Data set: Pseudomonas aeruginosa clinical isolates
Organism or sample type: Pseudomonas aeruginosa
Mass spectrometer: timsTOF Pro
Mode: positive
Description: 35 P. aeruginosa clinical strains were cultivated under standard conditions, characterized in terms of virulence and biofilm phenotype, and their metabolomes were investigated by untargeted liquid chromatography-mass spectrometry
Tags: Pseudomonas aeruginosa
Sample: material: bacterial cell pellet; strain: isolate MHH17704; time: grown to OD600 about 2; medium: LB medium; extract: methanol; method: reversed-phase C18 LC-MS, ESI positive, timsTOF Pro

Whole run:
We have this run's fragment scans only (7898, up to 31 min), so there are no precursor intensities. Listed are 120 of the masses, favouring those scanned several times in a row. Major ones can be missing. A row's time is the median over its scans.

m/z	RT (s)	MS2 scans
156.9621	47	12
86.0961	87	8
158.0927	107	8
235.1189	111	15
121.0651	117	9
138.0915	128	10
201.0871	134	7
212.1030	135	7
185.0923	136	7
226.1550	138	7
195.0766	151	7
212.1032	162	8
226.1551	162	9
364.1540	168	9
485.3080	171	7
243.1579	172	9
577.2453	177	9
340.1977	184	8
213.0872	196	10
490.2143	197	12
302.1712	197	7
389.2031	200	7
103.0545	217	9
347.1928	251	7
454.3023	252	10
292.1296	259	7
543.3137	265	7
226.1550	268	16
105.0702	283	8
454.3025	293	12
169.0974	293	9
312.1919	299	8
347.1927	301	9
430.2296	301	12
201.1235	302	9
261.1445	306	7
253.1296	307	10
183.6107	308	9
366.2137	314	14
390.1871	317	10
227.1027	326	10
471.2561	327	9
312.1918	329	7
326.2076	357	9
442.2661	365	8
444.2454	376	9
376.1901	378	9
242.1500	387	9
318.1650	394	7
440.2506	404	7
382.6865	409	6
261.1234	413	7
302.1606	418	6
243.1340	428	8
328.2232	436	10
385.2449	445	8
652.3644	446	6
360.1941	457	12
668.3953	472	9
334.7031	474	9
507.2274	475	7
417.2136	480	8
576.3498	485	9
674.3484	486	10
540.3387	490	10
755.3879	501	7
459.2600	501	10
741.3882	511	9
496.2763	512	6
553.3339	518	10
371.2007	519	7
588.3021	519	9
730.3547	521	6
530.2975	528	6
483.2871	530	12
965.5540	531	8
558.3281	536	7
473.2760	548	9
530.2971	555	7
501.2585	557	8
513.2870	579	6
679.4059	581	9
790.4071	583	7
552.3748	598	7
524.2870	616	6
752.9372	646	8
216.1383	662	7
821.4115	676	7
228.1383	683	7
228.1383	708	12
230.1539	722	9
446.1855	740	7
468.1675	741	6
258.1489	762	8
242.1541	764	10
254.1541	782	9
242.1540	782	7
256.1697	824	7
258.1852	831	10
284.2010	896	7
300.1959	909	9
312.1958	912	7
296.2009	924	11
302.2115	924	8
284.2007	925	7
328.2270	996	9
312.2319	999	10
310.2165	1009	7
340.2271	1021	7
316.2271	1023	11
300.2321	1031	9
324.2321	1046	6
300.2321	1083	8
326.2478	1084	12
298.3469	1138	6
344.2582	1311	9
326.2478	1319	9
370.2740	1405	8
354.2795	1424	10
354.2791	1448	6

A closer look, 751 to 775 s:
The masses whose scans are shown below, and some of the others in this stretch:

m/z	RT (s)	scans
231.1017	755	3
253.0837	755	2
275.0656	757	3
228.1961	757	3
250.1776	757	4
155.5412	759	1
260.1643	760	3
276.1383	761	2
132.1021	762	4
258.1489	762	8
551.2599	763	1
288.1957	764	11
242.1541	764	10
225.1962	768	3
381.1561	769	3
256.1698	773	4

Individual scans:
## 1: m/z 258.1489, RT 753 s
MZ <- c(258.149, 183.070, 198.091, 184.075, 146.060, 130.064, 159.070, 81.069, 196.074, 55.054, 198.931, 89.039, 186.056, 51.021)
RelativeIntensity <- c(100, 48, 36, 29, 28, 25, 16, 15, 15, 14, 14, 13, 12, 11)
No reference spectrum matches. No formula scored well. Small ions: 89.039 C7H5+, 55.054 C4H7+.

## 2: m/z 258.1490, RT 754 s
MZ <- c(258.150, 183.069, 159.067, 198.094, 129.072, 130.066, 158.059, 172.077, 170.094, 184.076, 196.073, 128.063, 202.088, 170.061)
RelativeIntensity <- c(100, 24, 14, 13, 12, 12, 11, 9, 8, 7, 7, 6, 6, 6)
Ion formula C16H20NO2+; adduct and structure open.

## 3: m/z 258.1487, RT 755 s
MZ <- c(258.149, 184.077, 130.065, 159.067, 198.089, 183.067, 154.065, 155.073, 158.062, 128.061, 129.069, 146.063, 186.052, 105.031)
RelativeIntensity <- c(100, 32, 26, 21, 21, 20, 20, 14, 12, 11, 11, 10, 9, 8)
Ion formula C16H20NO2+; adduct and structure open.

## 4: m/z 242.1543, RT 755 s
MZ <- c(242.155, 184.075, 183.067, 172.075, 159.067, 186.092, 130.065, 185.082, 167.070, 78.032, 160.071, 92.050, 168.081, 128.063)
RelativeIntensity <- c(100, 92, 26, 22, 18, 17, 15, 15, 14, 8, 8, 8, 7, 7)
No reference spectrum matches. No formula scored well. Neutral losses: C4H8 to 186.092. Small ions: 130.065 C9H8N+, 92.050 C6H6N+. Commonly read as 130.065 (indole methylene), though other structures fit.

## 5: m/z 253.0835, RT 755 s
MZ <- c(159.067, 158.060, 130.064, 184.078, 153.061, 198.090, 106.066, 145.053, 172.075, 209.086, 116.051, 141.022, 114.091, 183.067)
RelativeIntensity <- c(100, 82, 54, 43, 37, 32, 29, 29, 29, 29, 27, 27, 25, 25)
Ion formula C14H14NaO3+; adduct and structure open. Another ion of the same compound would help confirm this. Some main peaks are unassigned, so the spectrum may be mixed.

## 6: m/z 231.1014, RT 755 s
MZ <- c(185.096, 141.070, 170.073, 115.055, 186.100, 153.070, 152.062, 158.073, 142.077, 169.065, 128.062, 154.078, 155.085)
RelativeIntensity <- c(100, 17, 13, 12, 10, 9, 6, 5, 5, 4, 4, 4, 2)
C14H15O3+; most likely C14H14O3 as [M+H]+. No structure assigned. (p = 1.00). Likely class: Naphthalenes.
Peak formulas, by exact mass: 185.096 = C13H13O+ loss of CH2O2; 170.073 = C12H10O+•; 169.065 = C12H9O+ loss of C2H6O2; 153.070 = C12H9+ loss of C2H6O3; 141.070 = C11H9+ loss of C3H6O3; 115.055 = C9H7+

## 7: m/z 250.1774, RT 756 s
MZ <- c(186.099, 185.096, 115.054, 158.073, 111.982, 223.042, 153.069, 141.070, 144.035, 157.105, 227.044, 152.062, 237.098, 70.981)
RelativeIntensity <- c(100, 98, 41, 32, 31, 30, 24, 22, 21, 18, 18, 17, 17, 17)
Ion formula C13H25NNaO2+; adduct and structure open. Another ion of the same compound would help confirm this. Some main peaks are unassigned, so the spectrum may be mixed.

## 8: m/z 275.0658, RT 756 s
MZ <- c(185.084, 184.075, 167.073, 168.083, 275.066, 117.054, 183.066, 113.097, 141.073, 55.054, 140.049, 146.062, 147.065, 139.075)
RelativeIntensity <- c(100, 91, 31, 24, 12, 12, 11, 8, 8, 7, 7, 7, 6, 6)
Appears at about the same time as scan 6, and together they fit one molecule, C14H14O3, as [M+H]+ there and [M+2Na-H]+ here. Going by this scan only: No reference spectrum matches. Ranked ion formulas (unconfirmed): C13H11N2O5+, score 0.73. If right, neutral C13H10N2O5, [M+H]+. Small ions: 117.054 C5H9O3+, 55.054 C4H7+.

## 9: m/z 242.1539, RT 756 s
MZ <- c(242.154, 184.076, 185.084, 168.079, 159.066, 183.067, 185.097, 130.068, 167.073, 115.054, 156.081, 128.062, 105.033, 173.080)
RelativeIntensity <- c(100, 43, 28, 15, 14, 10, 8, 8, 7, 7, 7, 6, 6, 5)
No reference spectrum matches. No formula scored well. Small ions: 156.081 C11H10N+.

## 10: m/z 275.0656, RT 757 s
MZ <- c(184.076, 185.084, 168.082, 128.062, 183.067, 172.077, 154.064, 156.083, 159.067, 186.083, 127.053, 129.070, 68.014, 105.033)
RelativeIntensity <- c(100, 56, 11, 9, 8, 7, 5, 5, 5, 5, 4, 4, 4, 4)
Appears at about the same time as scan 6, and together they fit one molecule, C14H14O3, as [M+H]+ there and [M+2Na-H]+ here. Without that clue: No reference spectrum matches. Ranked ion formulas (unconfirmed): C13H11N2O5+, score 0.39.

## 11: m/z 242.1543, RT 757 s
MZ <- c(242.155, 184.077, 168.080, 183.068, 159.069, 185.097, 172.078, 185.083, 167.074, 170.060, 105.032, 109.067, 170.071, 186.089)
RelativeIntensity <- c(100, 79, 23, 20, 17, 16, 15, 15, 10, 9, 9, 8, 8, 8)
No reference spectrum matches. No formula scored well. Small ions: 170.071 C10H8N3+.

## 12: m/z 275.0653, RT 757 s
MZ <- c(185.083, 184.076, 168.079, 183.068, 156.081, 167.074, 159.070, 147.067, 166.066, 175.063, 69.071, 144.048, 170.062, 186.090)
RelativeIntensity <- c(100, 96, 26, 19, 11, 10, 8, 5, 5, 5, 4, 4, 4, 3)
Comes out with scan 6, and together they fit one molecule, C14H14O3, as [M+H]+ there and [M+2Na-H]+ here. From this scan alone: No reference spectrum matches. Ranked ion formulas (unconfirmed): C13H11N2O5+, score 0.23.

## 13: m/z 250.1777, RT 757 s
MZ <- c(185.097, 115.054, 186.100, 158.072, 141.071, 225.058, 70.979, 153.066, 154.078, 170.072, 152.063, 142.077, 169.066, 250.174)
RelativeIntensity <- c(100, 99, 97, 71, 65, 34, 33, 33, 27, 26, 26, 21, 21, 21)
Ion formula C13H25NNaO2+; adduct and structure open. Another ion of the same compound would help confirm this. Some main peaks are unassigned, so the spectrum may be mixed.

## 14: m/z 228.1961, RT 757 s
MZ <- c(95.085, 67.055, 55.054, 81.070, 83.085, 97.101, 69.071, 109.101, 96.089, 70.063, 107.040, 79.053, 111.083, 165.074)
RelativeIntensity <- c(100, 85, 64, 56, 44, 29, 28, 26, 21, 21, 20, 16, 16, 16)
Ion formula C13H26NO2+; adduct and structure open. (p = 0.98).
Peak formulas, by exact mass: 109.101 = C8H13+; 97.101 = C7H13+; 95.085 = C7H11+; 83.085 = C6H11+; 81.070 = C6H9+; 79.053 = C6H7+; 67.055 = C5H7+; 55.054 = C4H7+

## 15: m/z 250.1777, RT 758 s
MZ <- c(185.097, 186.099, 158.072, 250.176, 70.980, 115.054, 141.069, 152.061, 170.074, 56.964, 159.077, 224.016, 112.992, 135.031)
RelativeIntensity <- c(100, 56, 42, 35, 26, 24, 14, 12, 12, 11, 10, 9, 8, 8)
Ion formula C13H25NNaO2+; adduct and structure open. Another ion of the same compound would help confirm this. Some main peaks are unassigned, so the spectrum may be mixed.

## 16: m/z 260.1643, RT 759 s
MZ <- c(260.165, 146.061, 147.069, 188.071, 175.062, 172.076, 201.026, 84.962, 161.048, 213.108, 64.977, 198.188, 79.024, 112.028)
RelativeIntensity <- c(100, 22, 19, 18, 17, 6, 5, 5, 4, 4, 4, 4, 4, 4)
Likely 2-heptyl-3-hydroxy-4(1H)-Quinolone, CCCCCCCc1nc2ccccc2c(O)c1O (C16H21NO2, [M+H]+). (p = 0.72). Likely class: Quinolines and derivatives.
Ranked candidates for C16H21NO2 [M+H]+: 2-heptyl-3-hydroxy-4(1H)-Quinolone, CCCCCCCc1nc2ccccc2c(O)c1O: 0.72; none of these: 0.28
Peak formulas, by exact mass: 260.165 = precursor; 188.071 = C11H10NO2+ (piece *CCc1nc2ccccc2c(O)c1O); 175.062 = C10H9NO2+•; 172.076 = C11H10NO+ loss of C5H12O; 161.048 = C9H7NO2+•; 147.069 = C9H9NO+•; 146.061 = C9H8NO+

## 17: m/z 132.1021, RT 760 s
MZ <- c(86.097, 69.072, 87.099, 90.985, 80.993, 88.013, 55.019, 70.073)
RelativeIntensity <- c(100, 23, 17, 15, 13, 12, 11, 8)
C6H14NO2+; most likely C6H13NO2 as [M+H]+. No structure assigned. A better scan would help confirm this. (p = 0.87).
Ranked candidates for C6H13NO2 [M+H]+: Leucine, CC(C)CC(N)C(=O)O: 0.14; Isoleucine, CCC(C)C(N)C(=O)O: 0.07; 4-amino-2-hydroxy-2-methylpentan-3-one, CC(N)C(=O)C(C)(C)O: 0.04; none of these: 0.75
Peak formulas, by exact mass: 86.097 = C5H12N+ loss of CH2O2; 55.019 = C3H3O+

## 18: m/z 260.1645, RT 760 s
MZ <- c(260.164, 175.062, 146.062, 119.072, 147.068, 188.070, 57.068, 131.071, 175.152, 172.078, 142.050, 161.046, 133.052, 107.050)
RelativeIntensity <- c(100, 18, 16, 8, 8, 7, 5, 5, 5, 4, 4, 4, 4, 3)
Likely 2-heptyl-3-hydroxy-4(1H)-Quinolone, CCCCCCCc1nc2ccccc2c(O)c1O (C16H21NO2, [M+H]+).

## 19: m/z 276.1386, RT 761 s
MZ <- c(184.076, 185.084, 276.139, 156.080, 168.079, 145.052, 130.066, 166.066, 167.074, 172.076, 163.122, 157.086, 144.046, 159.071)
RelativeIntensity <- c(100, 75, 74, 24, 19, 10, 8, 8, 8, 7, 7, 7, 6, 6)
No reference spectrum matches. Ranked ion formulas (unconfirmed): C19H18NO+, score 0.86. If right, neutral C19H17NO, [M+H]+. Under C19H18NO+: fragment formulas: 184.076 C12H10NO+, 172.076 C11H10NO+, 166.066 C12H8N+, 156.080 C11H10N+, 144.046 C9H6NO+, 130.066 C9H8N+.

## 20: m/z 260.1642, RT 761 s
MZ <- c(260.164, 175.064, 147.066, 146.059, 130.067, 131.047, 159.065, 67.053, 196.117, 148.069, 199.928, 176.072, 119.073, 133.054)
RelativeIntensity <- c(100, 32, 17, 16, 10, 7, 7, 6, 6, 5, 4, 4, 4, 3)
Ion formula C16H22NO2+; adduct and structure open. A better scan would help confirm this.

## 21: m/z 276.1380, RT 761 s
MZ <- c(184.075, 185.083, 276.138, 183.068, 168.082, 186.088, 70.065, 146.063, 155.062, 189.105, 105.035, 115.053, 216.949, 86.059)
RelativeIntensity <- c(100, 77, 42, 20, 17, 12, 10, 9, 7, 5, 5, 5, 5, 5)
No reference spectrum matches. Ranked ion formulas (unconfirmed): C19H18NO+, score 0.91. If right, neutral C19H17NO, [M+H]+. Under C19H18NO+: assigned product ions: 184.075 C12H10NO+, 168.082 C12H10N+, 115.053 C9H7+, 105.035 C7H5O+, 70.065 C4H8N+.

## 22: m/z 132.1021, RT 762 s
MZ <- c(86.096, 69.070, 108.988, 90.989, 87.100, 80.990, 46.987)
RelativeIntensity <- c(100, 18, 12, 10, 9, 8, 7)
C6H14NO2+; most likely C6H13NO2 as [M+H]+. No structure assigned. A better scan would help confirm this. (p = 0.87).
Ranked candidates for C6H13NO2 [M+H]+: Leucine, CC(C)CC(N)C(=O)O: 0.14; Isoleucine, CCC(C)C(N)C(=O)O: 0.07; 4-amino-2-hydroxy-2-methylpentan-3-one, CC(N)C(=O)C(C)(C)O: 0.04; none of these: 0.75
Peak formulas, by exact mass: 86.096 = C5H12N+ loss of CH2O2; 69.070 = C5H9+ loss of CH5NO2

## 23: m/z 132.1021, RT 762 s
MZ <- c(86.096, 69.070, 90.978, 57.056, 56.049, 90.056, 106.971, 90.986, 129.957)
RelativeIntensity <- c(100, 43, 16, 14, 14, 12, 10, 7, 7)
Tentatively Isoleucine, CCC(C)C(N)C(=O)O or a related isomer (C6H13NO2, [M+H]+). (p = 0.54). Likely class: Carboxylic acids and derivatives.
Peak formulas, by exact mass: 90.056 = C3H8NO2+ loss of C3H6; 86.096 = C5H12N+ loss of CH2O2; 69.070 = C5H9+ loss of CH5NO2; 56.049 = C3H6N+ loss of C3H8O2

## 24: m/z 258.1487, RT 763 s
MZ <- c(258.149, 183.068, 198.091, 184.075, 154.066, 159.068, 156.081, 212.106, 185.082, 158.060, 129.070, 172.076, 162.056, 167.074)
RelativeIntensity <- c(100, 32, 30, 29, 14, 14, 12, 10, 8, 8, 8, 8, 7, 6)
C16H20NO2+ fits the precursor's mass; [M+H]+ of C16H19NO2. Structure not assigned.
Peak formulas, by exact mass: 258.149 = precursor; 212.106 = C14H14NO+ loss of C2H6O; 198.091 = C13H12NO+ loss of C3H8O; 184.075 = C12H10NO+ loss of C4H10O; 183.068 = C12H9NO+•; 172.076 = C11H10NO+ loss of C5H10O; 167.074 = C12H9N+•; 159.068 = C10H9NO+•; 158.060 = C10H8NO+; 156.081 = C11H10N+; 154.066 = C11H8N+; 129.070 = C10H9+

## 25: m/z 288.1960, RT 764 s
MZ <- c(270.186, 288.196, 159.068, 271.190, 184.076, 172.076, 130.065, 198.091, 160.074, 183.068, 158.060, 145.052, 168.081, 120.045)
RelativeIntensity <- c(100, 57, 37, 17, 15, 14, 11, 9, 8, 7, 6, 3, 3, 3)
Ion formula C18H26NO2+; adduct and structure open. (p = 1.00). Likely class: Quinolines and derivatives.
Peak formulas, by exact mass: 288.196 = precursor; 270.186 = C18H24NO+ loss of H2O; 172.076 = C11H10NO+; 159.068 = C10H9NO+•; 158.060 = C10H8NO+; 130.065 = C9H8N+

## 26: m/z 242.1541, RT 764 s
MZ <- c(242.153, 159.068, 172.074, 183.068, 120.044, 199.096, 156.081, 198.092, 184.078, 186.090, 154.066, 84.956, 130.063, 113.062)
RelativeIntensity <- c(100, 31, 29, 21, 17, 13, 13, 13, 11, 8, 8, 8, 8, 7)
Ion formula C16H20NO+; adduct and structure open. A better scan would help confirm this.

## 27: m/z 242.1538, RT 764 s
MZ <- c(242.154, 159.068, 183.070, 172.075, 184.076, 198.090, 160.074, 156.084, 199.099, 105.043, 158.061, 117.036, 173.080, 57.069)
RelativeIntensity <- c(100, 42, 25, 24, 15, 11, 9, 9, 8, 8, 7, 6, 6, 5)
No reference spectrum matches. No formula scored well.

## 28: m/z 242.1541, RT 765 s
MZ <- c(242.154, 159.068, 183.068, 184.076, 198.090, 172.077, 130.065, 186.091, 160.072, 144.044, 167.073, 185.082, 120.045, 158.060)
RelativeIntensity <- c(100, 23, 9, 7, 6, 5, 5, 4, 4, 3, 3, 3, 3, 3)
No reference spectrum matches. Ranked ion formulas (unconfirmed): C16H20NO+, score 0.92. If right, neutral C16H19NO, [M+H]+. Under C16H20NO+: fragment formulas: 186.091 C12H12NO+, 184.076 C12H10NO+, 172.077 C11H10NO+, 158.060 C10H8NO+, 144.044 C9H6NO+, 130.065 C9H8N+, 120.045 C7H6NO+. Neutral losses: C4H8 to 186.091.

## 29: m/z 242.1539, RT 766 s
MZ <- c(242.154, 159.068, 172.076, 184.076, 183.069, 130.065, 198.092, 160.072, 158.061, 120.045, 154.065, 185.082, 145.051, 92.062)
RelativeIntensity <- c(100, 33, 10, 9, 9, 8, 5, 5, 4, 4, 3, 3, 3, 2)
Ion formula C16H20NO+; adduct and structure open. (p = 1.00). Likely class: Quinolines and derivatives.
Peak formulas, by exact mass: 242.154 = precursor; 198.092 = C13H12NO+ loss of C3H8; 184.076 = C12H10NO+ loss of C4H10; 172.076 = C11H10NO+ loss of C5H10; 159.068 = C10H9NO+•; 158.061 = C10H8NO+ loss of C6H12; 154.065 = C11H8N+ loss of C5H12O; 130.065 = C9H8N+; 120.045 = C7H6NO+

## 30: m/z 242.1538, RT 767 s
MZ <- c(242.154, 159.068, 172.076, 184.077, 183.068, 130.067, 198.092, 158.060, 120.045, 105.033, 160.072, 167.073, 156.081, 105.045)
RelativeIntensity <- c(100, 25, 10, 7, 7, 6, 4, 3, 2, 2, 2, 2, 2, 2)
Ion formula C16H20NO+; adduct and structure open. (p = 1.00). Likely class: Quinolines and derivatives.
Peak formulas, by exact mass: 242.154 = precursor; 198.092 = C13H12NO+ loss of C3H8; 184.077 = C12H10NO+ loss of C4H10; 172.076 = C11H10NO+ loss of C5H10; 159.068 = C10H9NO+•; 158.060 = C10H8NO+ loss of C6H12; 156.081 = C11H10N+ loss of C5H10O; 120.045 = C7H6NO+; 105.033 = C7H5O+

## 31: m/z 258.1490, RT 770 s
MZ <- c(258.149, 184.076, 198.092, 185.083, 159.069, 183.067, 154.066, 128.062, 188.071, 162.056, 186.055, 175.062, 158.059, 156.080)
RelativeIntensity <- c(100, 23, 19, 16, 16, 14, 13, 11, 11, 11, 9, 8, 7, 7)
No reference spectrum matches. Ranked ion formulas (unconfirmed): C16H20NO2+, score 0.80. If right, neutral C16H19NO2, [M+H]+. Under C16H20NO2+: peaks explained: 198.092 C13H12NO+, 188.071 C11H10NO2+, 186.055 C11H8NO2+, 184.076 C12H10NO+, 162.056 C9H8NO2+, 156.080 C11H10N+, 154.066 C11H8N+.

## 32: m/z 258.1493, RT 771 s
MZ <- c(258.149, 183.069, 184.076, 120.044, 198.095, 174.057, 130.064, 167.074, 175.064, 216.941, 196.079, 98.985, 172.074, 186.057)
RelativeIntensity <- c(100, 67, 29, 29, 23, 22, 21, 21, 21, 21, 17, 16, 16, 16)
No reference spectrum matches. Ranked ion formulas (unconfirmed): C16H20NO2+, score 0.49.

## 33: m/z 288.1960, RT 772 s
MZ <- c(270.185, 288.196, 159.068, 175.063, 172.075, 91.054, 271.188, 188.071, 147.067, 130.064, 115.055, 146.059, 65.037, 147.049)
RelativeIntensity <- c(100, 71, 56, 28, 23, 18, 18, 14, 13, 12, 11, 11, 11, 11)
Ion formula C18H26NO2+; adduct and structure open. (p = 0.98).
Peak formulas, by exact mass: 288.196 = precursor; 270.185 = C18H24NO+ loss of H2O; 188.071 = C11H10NO2+; 175.063 = C10H9NO2+•; 172.075 = C11H10NO+; 159.068 = C10H9NO+•; 130.064 = C9H8N+; 115.055 = C9H7+; 91.054 = C7H7+

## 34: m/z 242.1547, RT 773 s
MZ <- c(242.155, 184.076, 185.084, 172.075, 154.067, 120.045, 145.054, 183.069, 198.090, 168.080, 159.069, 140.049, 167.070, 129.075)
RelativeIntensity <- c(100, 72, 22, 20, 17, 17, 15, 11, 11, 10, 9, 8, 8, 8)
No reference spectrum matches. Ranked ion formulas (unconfirmed): C16H20NO+, score 0.50. If right, neutral C16H19NO, [M+H]+. Under C16H20NO+: peaks explained: 184.076 C12H10NO+, 172.075 C11H10NO+, 168.080 C12H10N+, 140.049 C10H6N+, 120.045 C7H6NO+.

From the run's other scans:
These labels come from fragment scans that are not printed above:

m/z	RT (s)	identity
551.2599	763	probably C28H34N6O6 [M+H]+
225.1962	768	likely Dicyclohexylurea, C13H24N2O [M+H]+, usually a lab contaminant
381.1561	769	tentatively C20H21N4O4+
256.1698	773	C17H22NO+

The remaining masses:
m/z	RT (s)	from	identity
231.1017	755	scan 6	probably C14H14O3 [M+H]+
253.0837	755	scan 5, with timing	probably [M+Na]+ of the molecule that gives 231.1017 (C14H14O3)
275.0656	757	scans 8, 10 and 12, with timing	probably [M+2Na-H]+ of the molecule that gives 231.1017 (C14H14O3)
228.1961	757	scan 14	C13H26NO2+
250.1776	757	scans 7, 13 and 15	probably C13H25NNaO2+ (the spectrum may be mixed)
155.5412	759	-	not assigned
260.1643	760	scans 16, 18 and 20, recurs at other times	likely 2-heptyl-3-hydroxy-4(1H)-Quinolone, C16H21NO2 [M+H]+ (perhaps background, or a peak's tail)
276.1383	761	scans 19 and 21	not assigned
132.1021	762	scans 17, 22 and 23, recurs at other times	tentatively Isoleucine or an isomer, C6H13NO2 [M+H]+ (perhaps background, or a peak's tail)
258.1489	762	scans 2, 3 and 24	probably C16H19NO2 [M+H]+
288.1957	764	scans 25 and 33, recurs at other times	C18H26NO2+ (perhaps background, or a peak's tail)
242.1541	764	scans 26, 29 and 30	probably C16H20NO+

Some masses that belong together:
- At 755 s, 3 masses probably come from one molecule, C14H14O3: 231.1017 [M+H]+, 253.0837 [M+Na]+ and 275.0656 [M+2Na-H]+.